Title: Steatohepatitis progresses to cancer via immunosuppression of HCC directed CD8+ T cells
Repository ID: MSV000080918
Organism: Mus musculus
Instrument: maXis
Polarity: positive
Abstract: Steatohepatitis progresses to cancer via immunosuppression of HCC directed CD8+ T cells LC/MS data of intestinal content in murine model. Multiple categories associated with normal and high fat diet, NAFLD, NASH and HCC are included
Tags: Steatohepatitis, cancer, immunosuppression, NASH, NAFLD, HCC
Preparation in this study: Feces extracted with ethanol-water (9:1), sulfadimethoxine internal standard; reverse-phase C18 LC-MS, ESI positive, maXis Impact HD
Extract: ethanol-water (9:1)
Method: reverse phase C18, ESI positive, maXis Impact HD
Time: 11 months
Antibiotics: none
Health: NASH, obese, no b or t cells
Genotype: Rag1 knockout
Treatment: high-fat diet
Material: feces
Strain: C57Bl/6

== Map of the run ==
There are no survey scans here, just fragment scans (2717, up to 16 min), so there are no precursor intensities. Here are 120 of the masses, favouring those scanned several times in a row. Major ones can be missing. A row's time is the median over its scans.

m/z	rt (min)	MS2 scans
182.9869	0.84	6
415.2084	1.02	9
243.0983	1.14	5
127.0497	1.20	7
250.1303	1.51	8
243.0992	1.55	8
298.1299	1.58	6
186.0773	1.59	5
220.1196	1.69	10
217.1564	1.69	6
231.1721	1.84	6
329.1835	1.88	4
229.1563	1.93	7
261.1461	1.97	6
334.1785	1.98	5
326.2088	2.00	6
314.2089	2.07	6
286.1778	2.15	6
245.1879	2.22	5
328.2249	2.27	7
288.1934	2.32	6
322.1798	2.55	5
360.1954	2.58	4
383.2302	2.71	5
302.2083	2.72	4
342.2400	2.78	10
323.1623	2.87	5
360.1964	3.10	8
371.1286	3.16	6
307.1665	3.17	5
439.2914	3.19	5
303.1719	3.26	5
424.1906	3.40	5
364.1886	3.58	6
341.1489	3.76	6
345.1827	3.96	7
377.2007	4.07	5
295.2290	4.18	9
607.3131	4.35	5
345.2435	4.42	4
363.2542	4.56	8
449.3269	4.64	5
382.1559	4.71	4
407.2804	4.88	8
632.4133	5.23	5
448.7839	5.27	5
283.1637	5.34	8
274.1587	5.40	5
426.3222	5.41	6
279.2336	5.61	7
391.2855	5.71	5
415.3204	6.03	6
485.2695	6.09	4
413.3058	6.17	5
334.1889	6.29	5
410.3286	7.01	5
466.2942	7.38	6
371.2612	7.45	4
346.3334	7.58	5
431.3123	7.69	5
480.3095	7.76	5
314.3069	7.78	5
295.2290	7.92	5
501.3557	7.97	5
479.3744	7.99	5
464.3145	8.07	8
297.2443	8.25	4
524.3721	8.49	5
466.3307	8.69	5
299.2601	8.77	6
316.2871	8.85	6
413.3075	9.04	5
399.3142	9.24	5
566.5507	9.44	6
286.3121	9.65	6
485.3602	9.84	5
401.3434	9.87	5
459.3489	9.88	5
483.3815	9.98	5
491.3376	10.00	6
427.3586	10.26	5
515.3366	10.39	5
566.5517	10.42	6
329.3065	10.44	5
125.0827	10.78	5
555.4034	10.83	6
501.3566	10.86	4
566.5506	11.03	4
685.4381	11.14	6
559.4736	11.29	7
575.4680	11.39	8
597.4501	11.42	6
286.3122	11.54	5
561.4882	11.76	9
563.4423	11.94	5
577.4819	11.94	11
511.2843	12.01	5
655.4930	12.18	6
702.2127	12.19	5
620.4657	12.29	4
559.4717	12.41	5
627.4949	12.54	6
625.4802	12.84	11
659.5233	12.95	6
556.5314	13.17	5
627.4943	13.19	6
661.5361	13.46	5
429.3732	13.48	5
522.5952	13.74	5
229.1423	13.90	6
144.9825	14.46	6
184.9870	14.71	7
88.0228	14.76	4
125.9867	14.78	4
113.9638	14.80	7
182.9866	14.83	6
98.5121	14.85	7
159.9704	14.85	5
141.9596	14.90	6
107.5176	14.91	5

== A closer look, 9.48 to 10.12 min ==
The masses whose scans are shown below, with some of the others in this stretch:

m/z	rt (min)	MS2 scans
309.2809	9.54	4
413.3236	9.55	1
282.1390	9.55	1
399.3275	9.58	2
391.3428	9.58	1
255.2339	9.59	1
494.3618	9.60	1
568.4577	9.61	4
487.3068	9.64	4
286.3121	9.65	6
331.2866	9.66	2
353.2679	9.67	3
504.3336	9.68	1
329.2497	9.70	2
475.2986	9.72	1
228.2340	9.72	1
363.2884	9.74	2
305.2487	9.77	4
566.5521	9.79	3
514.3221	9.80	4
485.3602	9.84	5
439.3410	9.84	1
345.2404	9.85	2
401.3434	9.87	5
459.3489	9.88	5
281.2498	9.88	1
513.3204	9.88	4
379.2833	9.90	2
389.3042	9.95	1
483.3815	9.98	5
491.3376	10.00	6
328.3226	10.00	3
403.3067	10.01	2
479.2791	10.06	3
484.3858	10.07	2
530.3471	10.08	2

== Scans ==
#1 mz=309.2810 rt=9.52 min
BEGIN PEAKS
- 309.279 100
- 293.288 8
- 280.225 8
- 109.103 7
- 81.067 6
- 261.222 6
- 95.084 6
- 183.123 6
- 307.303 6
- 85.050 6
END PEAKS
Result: Tentative composition C20H37O2+. A better scan would help confirm this.

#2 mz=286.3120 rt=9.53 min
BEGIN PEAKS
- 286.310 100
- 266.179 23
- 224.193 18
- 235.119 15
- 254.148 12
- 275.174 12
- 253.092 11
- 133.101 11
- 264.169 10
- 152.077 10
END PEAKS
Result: Tentative composition C18H40NO+. A better scan would help confirm this.

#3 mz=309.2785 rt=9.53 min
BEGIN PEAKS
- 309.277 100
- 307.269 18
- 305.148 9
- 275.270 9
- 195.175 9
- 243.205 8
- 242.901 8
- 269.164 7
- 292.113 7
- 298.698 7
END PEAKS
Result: Tentative composition C20H37O2+. A better scan would help confirm this.

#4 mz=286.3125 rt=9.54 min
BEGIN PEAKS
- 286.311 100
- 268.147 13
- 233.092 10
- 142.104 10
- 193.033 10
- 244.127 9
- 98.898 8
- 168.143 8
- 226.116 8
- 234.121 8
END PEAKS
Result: Tentative composition C18H40NO+. A better scan would help confirm this.

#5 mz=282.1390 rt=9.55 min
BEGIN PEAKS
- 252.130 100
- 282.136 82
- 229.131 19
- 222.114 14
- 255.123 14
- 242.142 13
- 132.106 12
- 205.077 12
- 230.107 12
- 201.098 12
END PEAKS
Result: Neutral losses: CH2O to 252.130.

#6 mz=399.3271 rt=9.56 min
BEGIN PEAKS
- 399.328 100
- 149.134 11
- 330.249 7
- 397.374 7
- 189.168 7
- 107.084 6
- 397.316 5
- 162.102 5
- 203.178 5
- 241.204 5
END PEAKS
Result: Tentative composition C27H43O2+. A better scan would help confirm this.

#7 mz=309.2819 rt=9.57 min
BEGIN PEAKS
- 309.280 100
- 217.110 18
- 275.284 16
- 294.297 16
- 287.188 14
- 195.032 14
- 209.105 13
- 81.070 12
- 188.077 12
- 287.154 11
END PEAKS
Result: Tentative composition C20H37O2+. A better scan would help confirm this.

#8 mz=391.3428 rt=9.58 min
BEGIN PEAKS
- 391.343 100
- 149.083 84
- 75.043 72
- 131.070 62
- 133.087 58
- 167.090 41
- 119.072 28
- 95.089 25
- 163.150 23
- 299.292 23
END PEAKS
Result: Low-mass fragments fit 75.043 C3H7O2+.

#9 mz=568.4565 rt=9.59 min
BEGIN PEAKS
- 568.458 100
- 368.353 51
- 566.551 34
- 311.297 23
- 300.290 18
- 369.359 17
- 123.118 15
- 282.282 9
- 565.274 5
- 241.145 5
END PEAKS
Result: C33H62NO6+; most likely C33H61NO6 as [M+H]+. No structure assigned. A better scan would help confirm this.
Fragment ions:
  123.118: C9H15+
  241.145: C13H21O4+
  300.290: C18H38NO2+
  311.297: C20H39O2+
  368.353: C23H46NO2+
  568.458: C33H62NO6+ precursor
Candidates for C33H61NO6 [M+H]+, with the chance of each:
  CCCCCCCCCCCCCCCCCC(=O)OCCN1C(C)(C)CC(OC(=O)CCC(=O)O)CC1(C)C (in silico) (15%)
  other (85%)

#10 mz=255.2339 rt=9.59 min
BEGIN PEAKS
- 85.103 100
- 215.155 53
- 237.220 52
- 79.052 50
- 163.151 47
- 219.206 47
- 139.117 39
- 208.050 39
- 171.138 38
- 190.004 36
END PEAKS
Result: Ion formula C16H31O2+; adduct and structure open. A better scan would help confirm this. Much of the strong signal is not assigned to this ion.

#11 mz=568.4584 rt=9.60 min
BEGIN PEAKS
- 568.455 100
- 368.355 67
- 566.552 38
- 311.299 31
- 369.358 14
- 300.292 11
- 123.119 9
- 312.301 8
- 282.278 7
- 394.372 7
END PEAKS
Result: Tentative composition C33H62NO6+. A better scan would help confirm this.

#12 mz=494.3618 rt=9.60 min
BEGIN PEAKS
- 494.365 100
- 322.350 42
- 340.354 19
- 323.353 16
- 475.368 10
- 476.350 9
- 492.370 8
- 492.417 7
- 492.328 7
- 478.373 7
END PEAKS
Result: Tentatively the lipid LPE O-20:1 (C25H52NO6P, [M+H]+). A better scan would help confirm this.
Fragment ions:
  322.350: C22H44N+
  340.354: C22H46NO+
  476.350: C25H51NO5P+ loss of H2O
  494.365: C25H53NO6P+ precursor

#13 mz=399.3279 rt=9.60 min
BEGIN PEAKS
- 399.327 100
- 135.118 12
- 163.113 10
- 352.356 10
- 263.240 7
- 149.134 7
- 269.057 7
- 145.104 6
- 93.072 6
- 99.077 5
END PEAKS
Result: Tentative composition C27H43O2+.

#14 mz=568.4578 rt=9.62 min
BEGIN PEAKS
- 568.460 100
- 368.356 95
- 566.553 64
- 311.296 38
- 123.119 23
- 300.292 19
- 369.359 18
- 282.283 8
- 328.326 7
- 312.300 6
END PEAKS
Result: C33H62NO6+; most likely C33H61NO6 as [M+H]+. No structure assigned. A better scan would help confirm this.
Fragment ions:
  300.292: C18H38NO2+
  311.296: C20H39O2+
  368.356: C23H46NO2+
  568.460: C33H62NO6+ precursor
Candidates for C33H61NO6 [M+H]+, with the chance of each:
  CCCCCCCCCCCCCCCCCC(=O)OCCN1C(C)(C)CC(OC(=O)CCC(=O)O)CC1(C)C (in silico) (15%)
  other (85%)

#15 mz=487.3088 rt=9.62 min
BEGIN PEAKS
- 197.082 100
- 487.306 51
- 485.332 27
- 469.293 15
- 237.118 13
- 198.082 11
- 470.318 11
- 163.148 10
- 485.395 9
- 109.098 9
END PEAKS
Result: Ion formula C29H43O6+; adduct and structure open. A better scan would help confirm this.
Fragment ions:
  163.148: C12H19+
  197.082: C10H13O4+
  469.293: C29H41O5+ loss of H2O
  487.306: C29H43O6+ precursor
Candidates for C29H42O6 [M+H]+, with the chance of each:
  Kendomycin, CC1=CC(C)CCC2OC(C3=C(O)C(=O)C(C)=C4OC(O)(C=C43)C(C)CC(C)C1)C(C)C(O)C2C (12%)
  other (88%)

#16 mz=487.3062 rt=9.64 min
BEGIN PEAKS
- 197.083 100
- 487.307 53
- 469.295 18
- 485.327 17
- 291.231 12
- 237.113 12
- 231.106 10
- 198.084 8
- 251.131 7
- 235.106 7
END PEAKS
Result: Ion formula C29H43O6+; adduct and structure open.
Fragment ions:
  197.083: C10H13O4+
  237.113: C13H17O4+
  291.231: C19H31O2+
  469.295: C29H41O5+ loss of H2O
  487.307: C29H43O6+ precursor

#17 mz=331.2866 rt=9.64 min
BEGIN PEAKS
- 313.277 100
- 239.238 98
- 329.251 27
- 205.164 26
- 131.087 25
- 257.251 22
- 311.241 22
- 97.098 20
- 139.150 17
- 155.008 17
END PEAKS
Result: Tentative composition C19H39O4+.

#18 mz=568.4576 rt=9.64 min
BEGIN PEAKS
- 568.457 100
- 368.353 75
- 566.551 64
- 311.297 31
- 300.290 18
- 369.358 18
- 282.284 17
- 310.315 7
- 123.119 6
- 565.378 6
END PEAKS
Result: C33H62NO6+; most likely C33H61NO6 as [M+H]+. No structure assigned. A better scan would help confirm this.
Fragment ions:
  123.119: C9H15+
  300.290: C18H38NO2+
  311.297: C20H39O2+
  368.353: C23H46NO2+
  568.457: C33H62NO6+ precursor
Candidates for C33H61NO6 [M+H]+, with the chance of each:
  CCCCCCCCCCCCCCCCCC(=O)OCCN1C(C)(C)CC(OC(=O)CCC(=O)O)CC1(C)C (in silico) (18%)
  other (82%)

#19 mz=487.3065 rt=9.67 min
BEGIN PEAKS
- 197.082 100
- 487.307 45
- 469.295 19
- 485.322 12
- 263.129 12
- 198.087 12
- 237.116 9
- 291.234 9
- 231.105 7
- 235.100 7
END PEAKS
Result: Tentative composition C29H43O6+.
Fragment ions:
  197.082: C10H13O4+
  263.129: C15H19O4+
  291.234: C19H31O2+
  469.295: C29H41O5+ loss of H2O
  487.307: C29H43O6+ precursor

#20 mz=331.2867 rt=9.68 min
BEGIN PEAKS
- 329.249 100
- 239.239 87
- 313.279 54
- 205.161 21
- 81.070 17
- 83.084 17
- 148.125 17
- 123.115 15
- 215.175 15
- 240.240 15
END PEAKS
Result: Tentative composition C19H39O4+.

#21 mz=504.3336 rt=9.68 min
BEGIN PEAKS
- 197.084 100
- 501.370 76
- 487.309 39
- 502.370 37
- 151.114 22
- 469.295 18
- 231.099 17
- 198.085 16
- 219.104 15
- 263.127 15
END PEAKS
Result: Tentative composition C29H46NO6+. Another ion of the same compound would help confirm this.
Fragment ions:
  263.127: C15H19O4+
  469.295: C29H41O5+ loss of H2O + NH3
  487.309: C29H43O6+ loss of NH3

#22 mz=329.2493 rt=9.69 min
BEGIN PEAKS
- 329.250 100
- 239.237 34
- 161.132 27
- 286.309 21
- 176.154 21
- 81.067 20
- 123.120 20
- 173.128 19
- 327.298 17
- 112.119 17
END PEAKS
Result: Tentative composition C22H33O2+. A better scan would help confirm this. Much of the strong signal is not assigned to this ion.

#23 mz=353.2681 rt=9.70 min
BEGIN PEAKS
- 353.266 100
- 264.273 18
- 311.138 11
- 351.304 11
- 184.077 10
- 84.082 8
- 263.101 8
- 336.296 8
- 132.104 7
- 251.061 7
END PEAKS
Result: Low-mass fragments fit 84.082 C5H10N+.

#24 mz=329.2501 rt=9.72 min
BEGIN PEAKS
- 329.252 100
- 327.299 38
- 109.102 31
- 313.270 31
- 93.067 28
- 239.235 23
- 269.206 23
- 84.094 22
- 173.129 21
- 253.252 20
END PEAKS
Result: Low-mass fragments fit 109.102 C8H13+.

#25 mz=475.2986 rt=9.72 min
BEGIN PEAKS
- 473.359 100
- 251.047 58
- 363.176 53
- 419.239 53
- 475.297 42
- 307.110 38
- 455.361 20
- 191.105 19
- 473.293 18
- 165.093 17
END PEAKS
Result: Ion formula C28H44O4P+; adduct and structure open. A better scan would help confirm this.

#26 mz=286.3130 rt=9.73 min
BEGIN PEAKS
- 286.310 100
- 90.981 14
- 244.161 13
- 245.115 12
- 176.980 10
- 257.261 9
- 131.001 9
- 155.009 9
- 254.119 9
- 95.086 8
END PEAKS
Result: Tentative composition C18H40NO+. A better scan would help confirm this.

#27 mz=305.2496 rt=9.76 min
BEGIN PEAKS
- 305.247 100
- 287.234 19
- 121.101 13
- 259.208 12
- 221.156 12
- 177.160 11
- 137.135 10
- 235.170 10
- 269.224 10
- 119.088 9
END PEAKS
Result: Ion formula C20H33O2+; adduct and structure open.

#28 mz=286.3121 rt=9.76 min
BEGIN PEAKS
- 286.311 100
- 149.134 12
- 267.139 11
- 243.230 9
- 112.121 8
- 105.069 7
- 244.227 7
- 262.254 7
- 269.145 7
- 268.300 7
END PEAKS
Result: Tentative composition C18H40NO+. A better scan would help confirm this.

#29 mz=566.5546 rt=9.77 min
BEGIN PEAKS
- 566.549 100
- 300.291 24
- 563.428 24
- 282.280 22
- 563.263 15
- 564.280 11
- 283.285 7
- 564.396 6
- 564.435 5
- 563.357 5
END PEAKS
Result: Ion formula C36H72NO3+; adduct and structure open. A better scan would help confirm this.

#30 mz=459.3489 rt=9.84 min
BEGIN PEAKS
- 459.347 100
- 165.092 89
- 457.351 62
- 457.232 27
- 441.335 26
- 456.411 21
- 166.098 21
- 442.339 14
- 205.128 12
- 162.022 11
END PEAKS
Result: Tentative composition C29H47O4+.

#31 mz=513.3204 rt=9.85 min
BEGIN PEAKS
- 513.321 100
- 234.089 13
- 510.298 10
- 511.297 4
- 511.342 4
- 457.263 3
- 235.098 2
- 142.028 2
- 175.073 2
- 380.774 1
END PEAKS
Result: Tentative composition C29H46NaO6+. A better scan would help confirm this.

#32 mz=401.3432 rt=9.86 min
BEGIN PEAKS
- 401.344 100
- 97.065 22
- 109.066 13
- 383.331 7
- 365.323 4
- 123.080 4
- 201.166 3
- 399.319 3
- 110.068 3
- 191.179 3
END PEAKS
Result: Tentative composition C27H45O2+. Likely class: Steroids and steroid derivatives.
Fragment ions:
  97.065: C6H9O+
  109.066: C7H9O+
  123.080: C8H11O+
  191.179: C14H23+
  201.166: C15H21+
  365.323: C27H41+ loss of 2 H2O
  383.331: C27H43O+ loss of H2O
  401.344: C27H45O2+ precursor
Candidates for C27H44O2 [M+H]+, with the chance of each:
  CCC(CCC(C)(C)O)C1CCC2C3CCC4=CC(=O)CCC4(C)C3CCC12C (5%)
  CC(C)CC(O)CC(C)C1CCC2C3CCC4=CC(=O)CCC4(C)C3CCC12C (4%)
  CC(C)CCCC(C)C1(O)CCC2C3CCC4=CC(=O)CCC4(C)C3CCC21C (4%)
  other (87%)

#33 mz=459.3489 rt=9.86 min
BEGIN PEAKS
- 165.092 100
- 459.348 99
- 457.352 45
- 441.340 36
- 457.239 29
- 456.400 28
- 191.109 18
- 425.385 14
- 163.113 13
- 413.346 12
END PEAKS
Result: Tentative composition C29H47O4+.
Fragment ions:
  163.113: C11H15O+
  165.092: C10H13O2+
  191.109: C12H15O2+
  441.340: C29H45O3+ loss of H2O
  459.348: C29H47O4+ precursor

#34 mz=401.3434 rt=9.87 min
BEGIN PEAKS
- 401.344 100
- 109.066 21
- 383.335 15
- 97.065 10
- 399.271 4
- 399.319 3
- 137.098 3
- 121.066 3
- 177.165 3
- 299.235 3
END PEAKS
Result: C27H45O2+; most likely C27H44O2 as [M+H]+. No structure assigned. Likely class: Steroids and steroid derivatives. A better scan would help confirm this.
Fragment ions:
  97.065: C6H9O+
  109.066: C7H9O+
  121.066: C8H9O+
  137.098: C9H13O+
  177.165: C13H21+
  299.235: C21H31O+
  401.344: C27H45O2+ precursor
Candidates for C27H44O2 [M+H]+, with the chance of each:
  CC(C)CC(O)CC(C)C1CCC2C3CCC4=CC(=O)CCC4(C)C3CCC12C (14%)
  3-oxocholest-4-en-26-ol, CC(CO)CCCC(C)C1CCC2C3CCC4=CC(=O)CCC4(C)C3CCC12C (8%)
  7alpha-Hydroxy-4-cholesten-3-one, CC(C)CCCC(C)C1CCC2C3C(O)C=C4CC(=O)CCC4(C)C3CCC12C (6%)
  other (72%)

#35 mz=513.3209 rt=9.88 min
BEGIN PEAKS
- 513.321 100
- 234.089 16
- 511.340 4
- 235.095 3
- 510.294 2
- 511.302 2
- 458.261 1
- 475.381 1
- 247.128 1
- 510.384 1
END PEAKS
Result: Tentative composition C29H46NaO6+. A better scan would help confirm this.
Fragment ions:
  247.128: C13H20NaO3+
  513.321: C29H46NaO6+ precursor

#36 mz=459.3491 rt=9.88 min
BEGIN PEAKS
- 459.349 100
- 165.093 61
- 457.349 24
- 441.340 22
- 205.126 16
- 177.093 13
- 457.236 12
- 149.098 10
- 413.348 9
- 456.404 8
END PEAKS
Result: Tentative composition C29H47O4+.
Fragment ions:
  149.098: C10H13O+
  165.093: C10H13O2+
  177.093: C11H13O2+
  441.340: C29H45O3+ loss of H2O
  459.349: C29H47O4+ precursor

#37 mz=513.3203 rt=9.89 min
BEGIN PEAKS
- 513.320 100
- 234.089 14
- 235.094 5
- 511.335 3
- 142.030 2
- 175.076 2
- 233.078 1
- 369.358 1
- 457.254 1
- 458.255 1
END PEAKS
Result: Tentative composition C29H46NaO6+. A better scan would help confirm this.
Fragment ions:
  175.076: C11H11O2+
  457.254: C25H38NaO6+ loss of C4H8
  513.320: C29H46NaO6+ precursor

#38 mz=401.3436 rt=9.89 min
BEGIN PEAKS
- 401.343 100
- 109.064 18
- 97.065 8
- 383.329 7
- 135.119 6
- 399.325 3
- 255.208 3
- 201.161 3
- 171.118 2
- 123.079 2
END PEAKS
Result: Tentative composition C27H45O2+. Likely class: Steroids and steroid derivatives.
Fragment ions:
  97.065: C6H9O+
  109.064: C7H9O+
  123.079: C8H11O+
  171.118: C13H15+
  255.208: C19H27+
  383.329: C27H43O+ loss of H2O
  401.343: C27H45O2+ precursor
Candidates for C27H44O2 [M+H]+, with the chance of each:
  alfacalcidol, C=C1C(=CC=C2CCCC3(C)C2CCC3C(C)CCCC(C)C)CC(O)CC1O (21%)
  CC(C)CCCC(C)C1(O)CCC2C3CCC4=CC(=O)CCC4(C)C3CCC21C (4%)
  CC(C)CC(O)CC(C)C1CCC2C3CCC4=CC(=O)CCC4(C)C3CCC12C (3%)
  other (72%)

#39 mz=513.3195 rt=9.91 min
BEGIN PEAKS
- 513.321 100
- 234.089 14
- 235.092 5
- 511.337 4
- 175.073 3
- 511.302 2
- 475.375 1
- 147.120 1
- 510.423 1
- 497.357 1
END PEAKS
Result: Tentative composition C29H46NaO6+. A better scan would help confirm this.
Fragment ions:
  175.073: C9H12NaO2+
  513.321: C29H46NaO6+ precursor

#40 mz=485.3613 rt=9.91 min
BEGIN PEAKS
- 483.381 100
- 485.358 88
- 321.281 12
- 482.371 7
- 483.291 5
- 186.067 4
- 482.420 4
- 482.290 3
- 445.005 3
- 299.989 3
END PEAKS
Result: Ion formula C29H50NaO4+; adduct and structure open. Another ion of the same compound would help confirm this.

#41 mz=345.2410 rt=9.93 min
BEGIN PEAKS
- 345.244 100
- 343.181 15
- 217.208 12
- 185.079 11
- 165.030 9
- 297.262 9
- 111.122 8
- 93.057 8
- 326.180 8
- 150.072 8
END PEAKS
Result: Tentative composition C22H33O3+. A better scan would help confirm this.

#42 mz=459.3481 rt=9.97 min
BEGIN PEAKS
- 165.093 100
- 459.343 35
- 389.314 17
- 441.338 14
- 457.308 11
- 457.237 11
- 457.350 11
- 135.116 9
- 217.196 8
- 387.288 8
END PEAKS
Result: Tentative composition C29H47O4+. Likely class: Prenol lipids.
Fragment ions:
  135.116: C10H15+
  165.093: C10H13O2+
  217.196: C16H25+
  387.288: C25H39O3+ loss of C4H8O
  441.338: C29H45O3+ loss of H2O
  459.343: C29H47O4+ precursor

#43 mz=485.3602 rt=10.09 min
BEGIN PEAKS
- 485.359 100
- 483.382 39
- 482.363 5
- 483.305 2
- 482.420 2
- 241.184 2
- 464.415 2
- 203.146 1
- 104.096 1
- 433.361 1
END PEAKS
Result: Tentative composition C29H50NaO4+. Another ion of the same compound would help confirm this.

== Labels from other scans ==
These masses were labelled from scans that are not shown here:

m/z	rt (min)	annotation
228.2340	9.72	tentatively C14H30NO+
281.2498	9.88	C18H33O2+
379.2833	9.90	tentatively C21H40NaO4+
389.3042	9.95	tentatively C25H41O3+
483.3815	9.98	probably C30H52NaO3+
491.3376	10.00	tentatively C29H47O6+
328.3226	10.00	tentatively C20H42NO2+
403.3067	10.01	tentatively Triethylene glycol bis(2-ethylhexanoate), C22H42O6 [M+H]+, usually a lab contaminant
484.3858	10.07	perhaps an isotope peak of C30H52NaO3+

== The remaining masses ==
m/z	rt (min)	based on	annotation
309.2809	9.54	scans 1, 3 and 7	tentatively C20H37O2+
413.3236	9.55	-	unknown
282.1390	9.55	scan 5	unknown
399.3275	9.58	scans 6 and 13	tentatively C27H43O2+
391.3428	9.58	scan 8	unknown
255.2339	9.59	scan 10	probably C16H31O2+ (the spectrum may be mixed)
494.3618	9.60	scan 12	tentatively LPE O-20:1, C25H52NO6P [M+H]+
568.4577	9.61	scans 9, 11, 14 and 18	probably C33H61NO6 [M+H]+
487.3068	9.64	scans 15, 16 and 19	probably C29H43O6+
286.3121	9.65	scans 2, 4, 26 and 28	tentatively C18H40NO+
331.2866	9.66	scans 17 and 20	tentatively C19H39O4+
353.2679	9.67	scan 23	unknown
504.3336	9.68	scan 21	tentatively C29H46NO6+
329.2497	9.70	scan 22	tentatively C22H33O2+ (the spectrum may be mixed)
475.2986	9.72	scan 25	probably C28H44O4P+
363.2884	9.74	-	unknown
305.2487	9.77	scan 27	probably C20H33O2+
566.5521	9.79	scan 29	probably C36H72NO3+
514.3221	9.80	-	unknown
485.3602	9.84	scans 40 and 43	probably C29H50NaO4+
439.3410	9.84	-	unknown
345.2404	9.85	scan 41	tentatively C22H33O3+
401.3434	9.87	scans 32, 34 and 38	probably C27H44O2 [M+H]+
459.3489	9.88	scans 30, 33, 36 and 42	tentatively C29H47O4+
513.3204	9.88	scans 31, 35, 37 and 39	tentatively C29H46NaO6+
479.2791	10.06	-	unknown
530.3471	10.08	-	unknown